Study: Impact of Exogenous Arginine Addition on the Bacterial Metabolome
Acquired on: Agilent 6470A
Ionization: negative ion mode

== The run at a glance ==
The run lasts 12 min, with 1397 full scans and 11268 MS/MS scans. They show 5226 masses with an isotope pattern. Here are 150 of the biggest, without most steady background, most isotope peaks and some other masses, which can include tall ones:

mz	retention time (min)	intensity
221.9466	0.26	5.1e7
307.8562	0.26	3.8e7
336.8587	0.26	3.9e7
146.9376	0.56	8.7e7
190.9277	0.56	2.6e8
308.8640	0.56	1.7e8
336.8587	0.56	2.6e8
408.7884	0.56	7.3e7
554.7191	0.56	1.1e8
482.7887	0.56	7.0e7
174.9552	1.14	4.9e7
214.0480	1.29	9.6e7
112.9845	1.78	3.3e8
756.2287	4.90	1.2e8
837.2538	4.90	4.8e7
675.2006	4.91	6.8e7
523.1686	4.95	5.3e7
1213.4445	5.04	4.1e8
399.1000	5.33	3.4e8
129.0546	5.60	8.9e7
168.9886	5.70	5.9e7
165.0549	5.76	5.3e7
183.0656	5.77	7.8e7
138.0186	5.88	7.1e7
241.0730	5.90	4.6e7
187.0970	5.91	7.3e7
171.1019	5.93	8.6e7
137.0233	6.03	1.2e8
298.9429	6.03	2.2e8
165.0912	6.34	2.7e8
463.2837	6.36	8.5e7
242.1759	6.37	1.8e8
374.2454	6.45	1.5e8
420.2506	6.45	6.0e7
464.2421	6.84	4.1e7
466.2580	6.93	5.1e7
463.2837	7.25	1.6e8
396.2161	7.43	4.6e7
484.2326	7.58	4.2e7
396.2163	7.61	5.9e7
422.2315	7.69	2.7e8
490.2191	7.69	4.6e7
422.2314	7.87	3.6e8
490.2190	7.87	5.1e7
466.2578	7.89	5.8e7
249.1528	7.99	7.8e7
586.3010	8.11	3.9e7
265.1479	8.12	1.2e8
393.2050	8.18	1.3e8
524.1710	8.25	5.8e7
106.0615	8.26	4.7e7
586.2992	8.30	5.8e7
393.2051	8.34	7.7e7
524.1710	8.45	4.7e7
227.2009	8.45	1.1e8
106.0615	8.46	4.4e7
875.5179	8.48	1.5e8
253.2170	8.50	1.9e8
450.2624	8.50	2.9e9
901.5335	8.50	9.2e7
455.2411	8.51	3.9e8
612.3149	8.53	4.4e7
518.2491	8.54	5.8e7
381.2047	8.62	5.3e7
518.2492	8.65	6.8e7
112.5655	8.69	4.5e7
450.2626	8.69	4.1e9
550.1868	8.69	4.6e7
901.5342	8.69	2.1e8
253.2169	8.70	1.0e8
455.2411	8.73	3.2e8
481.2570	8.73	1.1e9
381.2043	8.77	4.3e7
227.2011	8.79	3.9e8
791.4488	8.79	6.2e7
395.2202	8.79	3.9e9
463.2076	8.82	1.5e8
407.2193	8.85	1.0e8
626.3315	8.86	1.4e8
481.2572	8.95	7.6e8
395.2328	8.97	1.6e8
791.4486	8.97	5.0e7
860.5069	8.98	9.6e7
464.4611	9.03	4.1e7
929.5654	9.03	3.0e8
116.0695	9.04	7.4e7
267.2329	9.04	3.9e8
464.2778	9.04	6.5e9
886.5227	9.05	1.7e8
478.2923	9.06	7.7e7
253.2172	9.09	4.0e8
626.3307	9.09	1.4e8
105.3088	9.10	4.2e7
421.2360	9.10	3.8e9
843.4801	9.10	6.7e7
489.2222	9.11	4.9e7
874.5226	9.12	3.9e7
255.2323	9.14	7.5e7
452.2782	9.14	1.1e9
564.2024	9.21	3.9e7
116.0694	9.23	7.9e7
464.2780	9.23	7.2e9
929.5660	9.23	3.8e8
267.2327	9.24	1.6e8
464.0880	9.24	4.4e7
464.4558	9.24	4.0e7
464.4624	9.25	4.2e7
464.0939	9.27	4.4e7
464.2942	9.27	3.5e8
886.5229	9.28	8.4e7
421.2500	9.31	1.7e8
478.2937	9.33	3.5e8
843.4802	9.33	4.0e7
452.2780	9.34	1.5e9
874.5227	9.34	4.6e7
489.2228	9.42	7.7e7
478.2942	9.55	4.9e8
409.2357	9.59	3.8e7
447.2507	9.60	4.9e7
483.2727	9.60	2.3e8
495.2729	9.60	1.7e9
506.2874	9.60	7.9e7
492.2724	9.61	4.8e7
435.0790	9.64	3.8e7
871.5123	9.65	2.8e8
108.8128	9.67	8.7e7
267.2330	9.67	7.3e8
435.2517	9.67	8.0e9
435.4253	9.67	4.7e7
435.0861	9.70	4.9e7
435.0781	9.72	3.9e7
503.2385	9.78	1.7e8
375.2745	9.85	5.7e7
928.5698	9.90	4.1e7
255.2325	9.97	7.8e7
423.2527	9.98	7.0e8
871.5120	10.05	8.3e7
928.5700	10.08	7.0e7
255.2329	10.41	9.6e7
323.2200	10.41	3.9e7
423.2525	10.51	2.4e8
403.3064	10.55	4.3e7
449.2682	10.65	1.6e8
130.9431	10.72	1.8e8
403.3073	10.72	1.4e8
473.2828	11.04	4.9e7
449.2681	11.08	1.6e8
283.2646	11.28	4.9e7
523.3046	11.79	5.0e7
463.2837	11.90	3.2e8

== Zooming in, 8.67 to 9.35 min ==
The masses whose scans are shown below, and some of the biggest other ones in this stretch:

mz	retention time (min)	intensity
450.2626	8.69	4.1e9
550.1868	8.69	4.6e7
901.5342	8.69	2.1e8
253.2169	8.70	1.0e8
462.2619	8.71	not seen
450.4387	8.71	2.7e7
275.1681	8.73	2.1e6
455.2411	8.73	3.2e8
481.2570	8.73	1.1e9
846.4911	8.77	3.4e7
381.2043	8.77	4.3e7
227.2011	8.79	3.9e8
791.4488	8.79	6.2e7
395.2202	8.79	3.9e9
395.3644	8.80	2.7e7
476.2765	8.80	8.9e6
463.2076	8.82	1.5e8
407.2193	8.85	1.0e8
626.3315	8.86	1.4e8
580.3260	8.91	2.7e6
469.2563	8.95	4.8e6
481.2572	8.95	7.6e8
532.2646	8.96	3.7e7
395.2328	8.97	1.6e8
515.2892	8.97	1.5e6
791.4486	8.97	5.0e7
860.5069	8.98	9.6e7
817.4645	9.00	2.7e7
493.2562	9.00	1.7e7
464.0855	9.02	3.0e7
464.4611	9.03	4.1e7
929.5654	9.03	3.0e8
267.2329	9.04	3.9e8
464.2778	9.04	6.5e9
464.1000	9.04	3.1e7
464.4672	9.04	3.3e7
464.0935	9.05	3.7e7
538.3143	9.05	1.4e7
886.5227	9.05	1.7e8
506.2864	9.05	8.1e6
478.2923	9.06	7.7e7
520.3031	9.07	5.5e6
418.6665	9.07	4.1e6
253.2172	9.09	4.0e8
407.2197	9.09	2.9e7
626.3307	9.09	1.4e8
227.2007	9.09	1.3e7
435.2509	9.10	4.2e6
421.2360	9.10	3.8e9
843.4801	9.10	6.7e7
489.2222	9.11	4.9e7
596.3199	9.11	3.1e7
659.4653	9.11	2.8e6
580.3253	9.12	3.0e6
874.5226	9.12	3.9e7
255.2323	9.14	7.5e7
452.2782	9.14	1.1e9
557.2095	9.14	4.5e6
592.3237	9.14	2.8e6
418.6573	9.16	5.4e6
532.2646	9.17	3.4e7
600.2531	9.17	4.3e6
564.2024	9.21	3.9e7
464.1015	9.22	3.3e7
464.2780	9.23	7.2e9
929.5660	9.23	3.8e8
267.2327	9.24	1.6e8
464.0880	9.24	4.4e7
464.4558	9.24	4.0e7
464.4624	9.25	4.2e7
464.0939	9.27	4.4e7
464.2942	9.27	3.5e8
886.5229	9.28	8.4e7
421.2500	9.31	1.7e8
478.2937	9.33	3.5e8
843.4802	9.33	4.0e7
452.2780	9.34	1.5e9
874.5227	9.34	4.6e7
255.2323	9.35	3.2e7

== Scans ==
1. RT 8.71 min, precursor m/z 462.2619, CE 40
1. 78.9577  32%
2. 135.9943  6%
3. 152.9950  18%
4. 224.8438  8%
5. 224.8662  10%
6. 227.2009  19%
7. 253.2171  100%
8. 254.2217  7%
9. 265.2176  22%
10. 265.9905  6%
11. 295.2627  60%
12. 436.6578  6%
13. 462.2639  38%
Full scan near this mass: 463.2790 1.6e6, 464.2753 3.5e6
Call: The ion is C22H41NO7P-. Another ion of the same compound would help confirm this.
Peaks: m/z 78.9577 O3P-; m/z 152.9950 C3H6O5P-; m/z 227.2009 C14H27O2-; m/z 253.2171 C16H29O2-; m/z 265.2176 C17H29O2-; m/z 295.2627 C19H35O2-; m/z 462.2639 C22H41NO7P- (precursor)

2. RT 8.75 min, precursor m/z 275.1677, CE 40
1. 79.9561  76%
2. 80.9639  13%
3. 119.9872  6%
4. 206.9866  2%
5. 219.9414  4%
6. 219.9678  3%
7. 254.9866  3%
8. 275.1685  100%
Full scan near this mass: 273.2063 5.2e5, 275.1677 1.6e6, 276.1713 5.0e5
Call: C14H27O3S-; most likely C14H28O3S as [M-H]-. No structure assigned. Class: Organic sulfonic acids and derivatives.
Candidates for C14H28O3S [M-H]-, with the chance of each: tetradec-1-ene-1-sulfonic acid, CCCCCCCCCCCCC=CS(=O)(=O)O (44%); something else (56%)
Peaks: m/z 80.9639 HO3S-; m/z 275.1685 C14H27O3S- (precursor)

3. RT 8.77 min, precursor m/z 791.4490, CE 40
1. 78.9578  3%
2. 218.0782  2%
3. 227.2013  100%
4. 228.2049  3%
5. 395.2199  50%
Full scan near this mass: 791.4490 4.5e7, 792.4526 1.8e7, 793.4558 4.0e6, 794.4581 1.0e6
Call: The ion is C36H73O14P2-. Class: Glycerophospholipids. Another ion of the same compound would help confirm this.
Peaks: m/z 227.2013 C14H27O2-

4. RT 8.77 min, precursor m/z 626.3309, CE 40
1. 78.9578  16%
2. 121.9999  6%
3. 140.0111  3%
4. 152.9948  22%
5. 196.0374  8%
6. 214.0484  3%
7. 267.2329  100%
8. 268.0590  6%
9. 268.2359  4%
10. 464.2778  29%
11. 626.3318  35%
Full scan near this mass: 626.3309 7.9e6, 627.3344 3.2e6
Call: C28H53NO12P-; most likely C28H54NO12P as [M-H]-. No structure assigned. Class: Glycerophospholipids.
Peaks: m/z 78.9578 O3P-; m/z 121.9999 C2H5NO3P-; m/z 152.9948 C3H6O5P-; m/z 196.0374 C5H11NO5P-; m/z 267.2329 C17H31O2-; m/z 464.2778 C22H43NO7P-; m/z 626.3318 C28H53NO12P- (precursor)

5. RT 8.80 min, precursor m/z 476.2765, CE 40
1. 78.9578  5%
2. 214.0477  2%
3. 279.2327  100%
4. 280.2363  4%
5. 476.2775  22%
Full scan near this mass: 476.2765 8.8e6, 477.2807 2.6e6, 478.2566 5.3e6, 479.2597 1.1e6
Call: Lipid: LPE 18:2 (C23H44NO7P, [M-H]-).
Peaks: m/z 78.9578 O3P-; m/z 279.2327 C18H31O2-; m/z 476.2775 C23H43NO7P- (precursor)

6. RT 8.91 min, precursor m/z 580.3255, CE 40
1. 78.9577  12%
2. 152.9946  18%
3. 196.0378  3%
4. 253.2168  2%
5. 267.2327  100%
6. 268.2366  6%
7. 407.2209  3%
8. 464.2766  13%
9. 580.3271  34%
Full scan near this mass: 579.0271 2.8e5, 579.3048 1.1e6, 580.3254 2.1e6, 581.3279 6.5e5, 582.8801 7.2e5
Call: C27H51NO10P-; most likely C27H52NO10P as [M-H]-. No structure assigned.
Peaks: m/z 78.9577 O3P-; m/z 152.9946 C3H6O5P-; m/z 267.2327 C17H31O2-; m/z 464.2766 C22H43NO7P-; m/z 580.3271 C27H51NO10P- (precursor)

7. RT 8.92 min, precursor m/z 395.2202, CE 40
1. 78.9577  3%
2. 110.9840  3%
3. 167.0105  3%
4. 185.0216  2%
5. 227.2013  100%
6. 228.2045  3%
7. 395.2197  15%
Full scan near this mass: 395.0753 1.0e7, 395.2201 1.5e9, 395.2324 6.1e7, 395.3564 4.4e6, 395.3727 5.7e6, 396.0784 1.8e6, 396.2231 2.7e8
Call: The ion is C18H36O7P-. Class: Glycerophospholipids.
Peaks: m/z 227.2013 C14H27O2-; m/z 395.2197 C18H36O7P- (precursor)

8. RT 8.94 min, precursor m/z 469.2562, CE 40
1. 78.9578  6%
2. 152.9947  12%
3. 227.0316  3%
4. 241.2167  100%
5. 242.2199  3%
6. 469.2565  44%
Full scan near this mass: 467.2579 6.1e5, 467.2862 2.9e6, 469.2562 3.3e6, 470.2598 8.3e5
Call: [M-H]- of LPG 15:0, C21H43O9P (rule-based lipid annotation). Branching and the place of the chain on the backbone are not determined.
Peaks: m/z 78.9578 O3P-; m/z 152.9947 C3H6O5P-; m/z 241.2167 C15H29O2-; m/z 469.2565 C21H42O9P- (precursor)

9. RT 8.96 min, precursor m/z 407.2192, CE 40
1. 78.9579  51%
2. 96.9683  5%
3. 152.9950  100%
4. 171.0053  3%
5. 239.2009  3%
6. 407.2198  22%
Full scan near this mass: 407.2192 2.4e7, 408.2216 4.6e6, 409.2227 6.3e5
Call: The ion is C19H36O7P-. Class: Glycerophospholipids.
Peaks: m/z 78.9579 O3P-; m/z 96.9683 H2O4P-; m/z 152.9950 C3H6O5P-; m/z 407.2198 C19H36O7P- (precursor)

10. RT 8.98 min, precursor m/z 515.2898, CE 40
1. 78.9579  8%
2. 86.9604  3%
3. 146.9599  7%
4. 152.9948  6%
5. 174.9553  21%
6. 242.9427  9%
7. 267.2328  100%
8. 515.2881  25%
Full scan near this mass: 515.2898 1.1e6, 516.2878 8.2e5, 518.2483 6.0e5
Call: Ion formula probably C25H44N2O7P-. Another ion of the same compound would help confirm this.
Peaks: m/z 78.9579 O3P-; m/z 146.9599 C2N2O4P-; m/z 152.9948 C3H6O5P-; m/z 174.9553 C3N2O5P-; m/z 267.2328 C17H31O2-; m/z 515.2881 C25H44N2O7P- (precursor)

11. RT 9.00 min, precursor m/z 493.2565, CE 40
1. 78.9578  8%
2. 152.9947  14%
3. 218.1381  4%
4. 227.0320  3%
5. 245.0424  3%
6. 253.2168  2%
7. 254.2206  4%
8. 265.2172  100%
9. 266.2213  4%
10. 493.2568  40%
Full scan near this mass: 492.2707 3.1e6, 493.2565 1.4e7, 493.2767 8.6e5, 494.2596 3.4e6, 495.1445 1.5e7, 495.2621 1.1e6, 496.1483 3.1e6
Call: Lipid: LPG 17:2 (C23H43O9P, [M-H]-).
Peaks: m/z 78.9578 O3P-; m/z 152.9947 C3H6O5P-; m/z 265.2172 C17H29O2-; m/z 493.2568 C23H42O9P- (precursor)

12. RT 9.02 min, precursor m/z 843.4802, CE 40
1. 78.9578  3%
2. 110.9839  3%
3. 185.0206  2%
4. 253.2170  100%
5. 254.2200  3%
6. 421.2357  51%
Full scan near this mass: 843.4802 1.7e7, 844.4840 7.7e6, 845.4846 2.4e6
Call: The ion is C40H77O14P2-. Class: Glycerophospholipids. Another ion of the same compound would help confirm this.
Peaks: m/z 253.2170 C16H29O2-

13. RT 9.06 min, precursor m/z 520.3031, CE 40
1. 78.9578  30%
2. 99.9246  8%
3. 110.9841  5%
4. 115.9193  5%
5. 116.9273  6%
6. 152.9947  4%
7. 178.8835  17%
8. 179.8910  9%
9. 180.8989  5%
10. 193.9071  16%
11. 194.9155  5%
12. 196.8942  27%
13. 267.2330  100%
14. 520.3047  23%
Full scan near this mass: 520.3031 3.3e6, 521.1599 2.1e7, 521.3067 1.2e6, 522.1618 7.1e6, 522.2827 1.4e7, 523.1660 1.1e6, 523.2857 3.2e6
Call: C25H47NO8P-; most likely C25H48NO8P as [M-H]-. No structure assigned. Class: Glycerophospholipids.
Candidates for C25H48NO8P [M-H]-, with the chance of each: CCCCCCCC=CCCCCCCCC(=O)OCC(O)COP(=O)(O)OCCNC(=O)CC (18%); something else (82%)
Peaks: m/z 78.9578 O3P-; m/z 110.9841 CH4O4P-; m/z 152.9947 C3H6O5P-; m/z 267.2330 C17H31O2-; m/z 520.3047 C25H47NO8P- (precursor)

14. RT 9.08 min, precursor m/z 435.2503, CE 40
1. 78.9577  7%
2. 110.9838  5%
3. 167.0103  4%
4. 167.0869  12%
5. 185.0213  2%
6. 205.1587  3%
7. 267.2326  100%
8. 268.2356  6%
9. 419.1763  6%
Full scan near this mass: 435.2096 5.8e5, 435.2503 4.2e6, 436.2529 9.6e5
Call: C21H40O7P-; most likely C21H41O7P as [M-H]-. No structure assigned. Class: Glycerophospholipids.
Candidates for C21H41O7P [M-H]-, with the chance of each: CCCCCCCC=CCCCCCCCC(=O)OCC(O)COP(=O)(O)OC (in silico) (14%); something else (86%)
Peaks: m/z 78.9577 O3P-; m/z 110.9838 CH4O4P-; m/z 167.0103 C4H8O5P-; m/z 167.0869 C13H11-; m/z 267.2326 C17H31O2-

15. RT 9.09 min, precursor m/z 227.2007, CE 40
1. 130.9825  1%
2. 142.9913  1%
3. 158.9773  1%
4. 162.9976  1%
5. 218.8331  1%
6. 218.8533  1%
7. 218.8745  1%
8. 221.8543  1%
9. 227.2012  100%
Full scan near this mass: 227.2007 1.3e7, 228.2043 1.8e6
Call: Ion formula probably C14H27O2-. Possibly formed in the source.

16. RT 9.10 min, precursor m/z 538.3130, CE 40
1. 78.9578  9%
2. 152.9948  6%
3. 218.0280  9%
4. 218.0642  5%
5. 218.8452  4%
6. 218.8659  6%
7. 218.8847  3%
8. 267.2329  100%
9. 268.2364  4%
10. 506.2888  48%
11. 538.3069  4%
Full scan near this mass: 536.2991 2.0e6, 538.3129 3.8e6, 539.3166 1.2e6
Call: Ion formula probably C25H49NO9P-. Class: Glycerophospholipids. Another ion of the same compound would help confirm this.
Peaks: m/z 78.9578 O3P-; m/z 152.9948 C3H6O5P-; m/z 267.2329 C17H31O2-; m/z 506.2888 C24H45NO8P- (CH4O lost); m/z 538.3069 C25H49NO9P- (precursor)

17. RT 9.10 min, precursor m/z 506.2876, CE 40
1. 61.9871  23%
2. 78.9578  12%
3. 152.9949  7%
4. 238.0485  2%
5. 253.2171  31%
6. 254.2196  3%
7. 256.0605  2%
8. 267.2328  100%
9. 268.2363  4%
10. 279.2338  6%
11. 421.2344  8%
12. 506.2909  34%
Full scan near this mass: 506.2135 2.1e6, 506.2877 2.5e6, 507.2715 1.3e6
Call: Ion formula probably C24H45NO8P-. Class: Glycerophospholipids.
Peaks: m/z 78.9578 O3P-; m/z 152.9949 C3H6O5P-; m/z 253.2171 C16H29O2-; m/z 267.2328 C17H31O2-; m/z 279.2338 C18H31O2-; m/z 421.2344 C20H38O7P- (C4H7NO lost); m/z 506.2909 C24H45NO8P- (precursor)

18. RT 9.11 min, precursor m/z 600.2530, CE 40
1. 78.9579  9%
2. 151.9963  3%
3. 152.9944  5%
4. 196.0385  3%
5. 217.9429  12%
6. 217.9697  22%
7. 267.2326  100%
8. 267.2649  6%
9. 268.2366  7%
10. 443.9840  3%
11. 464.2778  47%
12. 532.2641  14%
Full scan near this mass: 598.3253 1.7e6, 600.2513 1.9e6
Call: C26H44NNaO11P-; most likely C26H46NO11P as [M+Na-2H]-. No structure assigned. Class: Glycerophospholipids. Another ion of the same compound would help confirm this.
Peaks: m/z 78.9579 O3P-; m/z 217.9697 C2H5NO9P-; m/z 267.2326 C17H31O2-; m/z 464.2778 C22H43NO7P-

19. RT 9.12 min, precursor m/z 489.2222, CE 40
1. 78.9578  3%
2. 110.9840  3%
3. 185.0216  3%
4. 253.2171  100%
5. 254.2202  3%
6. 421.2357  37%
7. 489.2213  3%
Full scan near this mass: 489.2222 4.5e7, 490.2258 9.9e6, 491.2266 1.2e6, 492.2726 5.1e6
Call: C21H39NaO9P-; most likely C20H39O7P as [M-H+HCOONa]-. No structure assigned. Class: Glycerophospholipids. Another ion of the same compound would help confirm this.
Peaks: m/z 253.2171 C16H29O2-; m/z 421.2357 C20H38O7P- (CHNaO2 lost); m/z 489.2213 C21H39NaO9P- (precursor)

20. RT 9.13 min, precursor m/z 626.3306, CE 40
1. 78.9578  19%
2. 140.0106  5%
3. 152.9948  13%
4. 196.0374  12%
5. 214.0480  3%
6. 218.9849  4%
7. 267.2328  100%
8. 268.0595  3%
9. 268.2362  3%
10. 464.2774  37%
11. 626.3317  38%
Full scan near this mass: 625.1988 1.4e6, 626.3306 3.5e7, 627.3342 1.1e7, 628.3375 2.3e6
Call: C28H53NO12P-; most likely C28H54NO12P as [M-H]-. No structure assigned. Class: Glycerophospholipids.
Peaks: m/z 78.9578 O3P-; m/z 140.0106 C2H7NO4P-; m/z 152.9948 C3H6O5P-; m/z 196.0374 C5H11NO5P-; m/z 267.2328 C17H31O2-; m/z 464.2774 C22H43NO7P-; m/z 626.3317 C28H53NO12P- (precursor)

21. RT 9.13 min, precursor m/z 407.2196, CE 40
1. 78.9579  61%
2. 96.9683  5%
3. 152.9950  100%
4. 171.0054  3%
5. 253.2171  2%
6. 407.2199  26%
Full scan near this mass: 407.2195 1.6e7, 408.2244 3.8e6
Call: Lipid LPA 16:1 (C19H37O7P, [M-H]-); chains and positions are not fixed.
Peaks: m/z 78.9579 O3P-; m/z 96.9683 H2O4P-; m/z 152.9950 C3H6O5P-; m/z 407.2199 C19H36O7P- (precursor)

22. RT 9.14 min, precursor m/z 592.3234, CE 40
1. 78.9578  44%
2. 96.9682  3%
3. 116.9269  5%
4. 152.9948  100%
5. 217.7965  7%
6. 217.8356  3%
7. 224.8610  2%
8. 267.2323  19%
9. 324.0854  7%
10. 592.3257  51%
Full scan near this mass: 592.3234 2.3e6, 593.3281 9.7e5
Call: C28H51NO10P-; most likely C28H52NO10P as [M-H]-. No structure assigned. Class: Glycerophospholipids.
Candidates for C28H52NO10P [M-H]-, with the chance of each: CCCCCCCC=CCCCCCCCC(=O)OCC(O)COP(=O)(O)OCC(NC(=O)CCCC)C(=O)O (45%); CCCCCCCC=CCCCCCCCC(=O)NC(COP(=O)(O)OCC(O)COC(=O)CCCC)C(=O)O (4%); something else (51%)
Peaks: m/z 78.9578 O3P-; m/z 152.9948 C3H6O5P-; m/z 267.2323 C17H31O2-; m/z 592.3257 C28H51NO10P- (precursor)

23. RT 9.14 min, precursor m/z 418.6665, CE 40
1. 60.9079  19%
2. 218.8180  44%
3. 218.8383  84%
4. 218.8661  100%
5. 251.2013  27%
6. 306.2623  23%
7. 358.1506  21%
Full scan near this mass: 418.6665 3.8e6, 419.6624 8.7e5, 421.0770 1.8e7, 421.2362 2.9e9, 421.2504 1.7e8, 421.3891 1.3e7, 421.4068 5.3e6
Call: Likely inorganic or metal-containing ion.

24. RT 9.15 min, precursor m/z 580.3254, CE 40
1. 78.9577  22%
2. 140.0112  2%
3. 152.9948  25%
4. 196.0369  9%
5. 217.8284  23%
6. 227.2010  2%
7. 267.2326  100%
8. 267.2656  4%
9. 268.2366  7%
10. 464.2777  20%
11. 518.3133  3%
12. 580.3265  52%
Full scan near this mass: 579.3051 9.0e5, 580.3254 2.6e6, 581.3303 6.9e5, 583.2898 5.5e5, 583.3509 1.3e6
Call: C27H51NO10P-; most likely C27H52NO10P as [M-H]-. No structure assigned.
Peaks: m/z 78.9577 O3P-; m/z 152.9948 C3H6O5P-; m/z 196.0369 C5H11NO5P-; m/z 267.2326 C17H31O2-; m/z 464.2777 C22H43NO7P-; m/z 580.3265 C27H51NO10P- (precursor)

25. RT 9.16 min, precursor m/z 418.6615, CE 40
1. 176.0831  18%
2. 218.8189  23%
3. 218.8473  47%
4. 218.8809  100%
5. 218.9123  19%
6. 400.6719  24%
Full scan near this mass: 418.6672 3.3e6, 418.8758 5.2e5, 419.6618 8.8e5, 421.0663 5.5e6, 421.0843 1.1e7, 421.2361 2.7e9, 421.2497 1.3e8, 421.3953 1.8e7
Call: Likely inorganic or metal-containing ion.

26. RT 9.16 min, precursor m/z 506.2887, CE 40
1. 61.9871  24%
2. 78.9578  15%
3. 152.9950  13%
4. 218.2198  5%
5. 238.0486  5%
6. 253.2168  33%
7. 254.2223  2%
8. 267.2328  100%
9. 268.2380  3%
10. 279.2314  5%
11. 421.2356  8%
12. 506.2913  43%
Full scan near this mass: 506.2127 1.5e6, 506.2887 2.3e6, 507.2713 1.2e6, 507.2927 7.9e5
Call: Ion formula probably C24H45NO8P-. Class: Glycerophospholipids.
Peaks: m/z 78.9578 O3P-; m/z 152.9950 C3H6O5P-; m/z 253.2168 C16H29O2-; m/z 267.2328 C17H31O2-; m/z 279.2314 C18H31O2-; m/z 421.2356 C20H38O7P- (C4H7NO lost); m/z 506.2913 C24H45NO8P- (precursor)

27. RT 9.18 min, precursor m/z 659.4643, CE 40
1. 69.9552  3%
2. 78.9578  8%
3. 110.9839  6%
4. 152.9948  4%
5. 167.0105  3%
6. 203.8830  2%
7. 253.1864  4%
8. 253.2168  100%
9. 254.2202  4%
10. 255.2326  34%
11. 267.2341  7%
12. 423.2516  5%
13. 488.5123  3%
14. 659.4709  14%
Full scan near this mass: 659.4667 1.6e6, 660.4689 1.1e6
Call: C36H68O8P-; most likely C36H69O8P as [M-H]-. No structure assigned. Class: Glycerophospholipids.
Candidates for C36H69O8P [M-H]-, with the chance of each: CCCCC=CCCCCCCCCCC(=O)OC(COC(=O)CCCCCCCCCCCCCCC)COP(=O)(O)OC (29%); something else (71%)
Peaks: m/z 78.9578 O3P-; m/z 110.9839 CH4O4P-; m/z 253.2168 C16H29O2-; m/z 255.2326 C16H31O2-; m/z 423.2516 C20H40O7P-

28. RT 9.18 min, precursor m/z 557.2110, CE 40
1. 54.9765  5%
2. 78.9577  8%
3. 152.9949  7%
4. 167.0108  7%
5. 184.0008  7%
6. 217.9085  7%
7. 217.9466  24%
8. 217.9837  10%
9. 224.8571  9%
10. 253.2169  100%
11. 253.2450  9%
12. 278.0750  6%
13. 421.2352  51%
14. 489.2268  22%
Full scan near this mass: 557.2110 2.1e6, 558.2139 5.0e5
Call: Candidate ion formulas, none certain: C26H38O11P- 0.18; C21H38N2O13P- 0.09.

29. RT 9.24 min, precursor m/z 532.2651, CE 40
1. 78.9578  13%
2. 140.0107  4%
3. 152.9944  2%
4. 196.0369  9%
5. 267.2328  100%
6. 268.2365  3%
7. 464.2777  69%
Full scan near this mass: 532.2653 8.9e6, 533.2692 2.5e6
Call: Ion formula probably C25H43NO9P-. Another ion of the same compound would help confirm this.
Peaks: m/z 78.9578 O3P-; m/z 140.0107 C2H7NO4P-; m/z 196.0369 C5H11NO5P-; m/z 267.2328 C17H31O2-

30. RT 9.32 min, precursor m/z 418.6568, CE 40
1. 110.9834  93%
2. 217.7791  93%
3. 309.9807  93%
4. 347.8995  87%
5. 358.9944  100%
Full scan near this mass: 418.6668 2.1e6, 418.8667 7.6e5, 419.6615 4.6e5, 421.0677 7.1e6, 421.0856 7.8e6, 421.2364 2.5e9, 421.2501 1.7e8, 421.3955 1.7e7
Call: Likely inorganic or metal-containing ion.

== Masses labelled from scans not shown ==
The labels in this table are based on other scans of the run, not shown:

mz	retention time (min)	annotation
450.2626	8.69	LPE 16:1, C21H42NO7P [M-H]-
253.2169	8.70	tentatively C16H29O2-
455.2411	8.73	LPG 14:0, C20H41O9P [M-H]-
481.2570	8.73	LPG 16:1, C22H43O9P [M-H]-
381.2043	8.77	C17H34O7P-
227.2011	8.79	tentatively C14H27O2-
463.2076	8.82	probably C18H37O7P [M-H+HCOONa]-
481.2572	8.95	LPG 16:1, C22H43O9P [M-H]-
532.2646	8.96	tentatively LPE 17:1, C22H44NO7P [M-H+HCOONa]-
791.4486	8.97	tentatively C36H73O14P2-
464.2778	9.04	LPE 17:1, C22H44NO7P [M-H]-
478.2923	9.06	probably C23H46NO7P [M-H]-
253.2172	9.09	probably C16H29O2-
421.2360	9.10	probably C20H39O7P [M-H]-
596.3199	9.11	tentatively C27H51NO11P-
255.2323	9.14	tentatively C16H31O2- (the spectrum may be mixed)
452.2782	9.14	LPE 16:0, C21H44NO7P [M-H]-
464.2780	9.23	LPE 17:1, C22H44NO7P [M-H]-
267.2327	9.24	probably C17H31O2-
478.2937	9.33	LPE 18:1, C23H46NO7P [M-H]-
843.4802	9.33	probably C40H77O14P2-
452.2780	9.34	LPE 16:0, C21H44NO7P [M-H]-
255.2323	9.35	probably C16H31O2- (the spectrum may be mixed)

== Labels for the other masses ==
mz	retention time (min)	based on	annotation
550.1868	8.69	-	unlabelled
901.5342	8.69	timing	probably [2M-H]- of the molecule that gives 450.2626 (LPE 16:1)
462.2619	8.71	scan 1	probably C22H41NO7P- (not in the survey scan, so doubtful)
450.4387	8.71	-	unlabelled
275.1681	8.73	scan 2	probably C14H28O3S [M-H]-
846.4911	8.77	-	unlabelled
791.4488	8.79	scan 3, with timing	probably [2M-H]- of the molecule that gives 463.2076 (C18H37O7P)
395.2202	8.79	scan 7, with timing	probably [M-H]- of the molecule that gives 463.2076 (C18H37O7P)
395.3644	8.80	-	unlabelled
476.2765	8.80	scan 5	LPE 18:2, C23H44NO7P [M-H]-
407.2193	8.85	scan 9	C19H36O7P-
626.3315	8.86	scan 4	probably C28H54NO12P [M-H]-
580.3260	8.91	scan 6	probably C27H52NO10P [M-H]-
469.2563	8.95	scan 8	LPG 15:0, C21H43O9P [M-H]-
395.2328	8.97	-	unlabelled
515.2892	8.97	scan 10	tentatively C25H44N2O7P-
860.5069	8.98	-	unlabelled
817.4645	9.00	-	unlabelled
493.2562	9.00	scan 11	LPG 17:2, C23H43O9P [M-H]-
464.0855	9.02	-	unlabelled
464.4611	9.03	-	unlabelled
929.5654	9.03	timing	probably [2M-H]- of the molecule that gives 464.2778 (LPE 17:1)
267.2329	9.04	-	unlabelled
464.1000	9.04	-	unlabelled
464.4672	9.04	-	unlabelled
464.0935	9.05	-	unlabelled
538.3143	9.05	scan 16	tentatively C25H49NO9P-
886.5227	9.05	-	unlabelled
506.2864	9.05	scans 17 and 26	tentatively C24H45NO8P-
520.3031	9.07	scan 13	probably C25H48NO8P [M-H]-
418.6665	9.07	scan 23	probably an inorganic or metal-containing ion
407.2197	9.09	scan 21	LPA 16:1, C19H37O7P [M-H]-
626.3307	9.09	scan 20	probably C28H54NO12P [M-H]-
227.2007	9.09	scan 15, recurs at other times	tentatively C14H27O2- (perhaps background, or a peak's tail)
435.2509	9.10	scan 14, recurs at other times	probably C21H41O7P [M-H]- (perhaps background, or a peak's tail)
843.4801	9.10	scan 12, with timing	probably [2M-H]- of the molecule that gives 421.2360 (C20H39O7P)
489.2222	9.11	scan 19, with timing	probably [M-H+CH3COONa]- of the molecule that gives 407.2197 (LPA 16:1)
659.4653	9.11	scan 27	probably C36H69O8P [M-H]-
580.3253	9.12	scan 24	probably C27H52NO10P [M-H]-
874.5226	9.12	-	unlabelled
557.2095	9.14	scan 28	unlabelled
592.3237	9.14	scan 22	probably C28H52NO10P [M-H]-
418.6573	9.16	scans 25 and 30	probably an inorganic or metal-containing ion
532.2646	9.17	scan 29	tentatively C25H43NO9P-
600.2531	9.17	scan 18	probably C26H46NO11P [M+Na-2H]-
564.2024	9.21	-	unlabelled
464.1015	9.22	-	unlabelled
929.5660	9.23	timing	probably [2M-H]- of the molecule that gives 464.2780 (LPE 17:1)
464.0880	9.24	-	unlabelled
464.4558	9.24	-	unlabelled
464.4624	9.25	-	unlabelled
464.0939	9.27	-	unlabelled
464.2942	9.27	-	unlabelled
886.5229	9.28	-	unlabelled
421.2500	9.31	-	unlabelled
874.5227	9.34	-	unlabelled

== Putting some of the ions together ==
- At 8.69 min, 2 masses probably come from one molecule, LPE 16:1 (C21H42NO7P): 450.2626 [M-H]- and 901.5342 [2M-H]-.
- At 8.82 min, 3 masses probably come from one molecule, C18H37O7P: 463.2076 [M-H+HCOONa]-, 395.2202 [M-H]- and 791.4488 [2M-H]-.
- At 9.04 min, 2 masses probably come from one molecule, LPE 17:1 (C22H44NO7P): 464.2778 [M-H]- and 929.5654 [2M-H]-.
- At 9.09 min, 2 masses probably come from one molecule, LPA 16:1 (C19H37O7P): 407.2197 [M-H]- and 489.2222 [M-H+CH3COONa]-.
- At 9.10 min, 2 masses probably come from one molecule, C20H39O7P: 421.2360 [M-H]- and 843.4801 [2M-H]-.
- At 9.23 min, 2 masses probably come from one molecule, LPE 17:1 (C22H44NO7P): 464.2780 [M-H]- and 929.5660 [2M-H]-.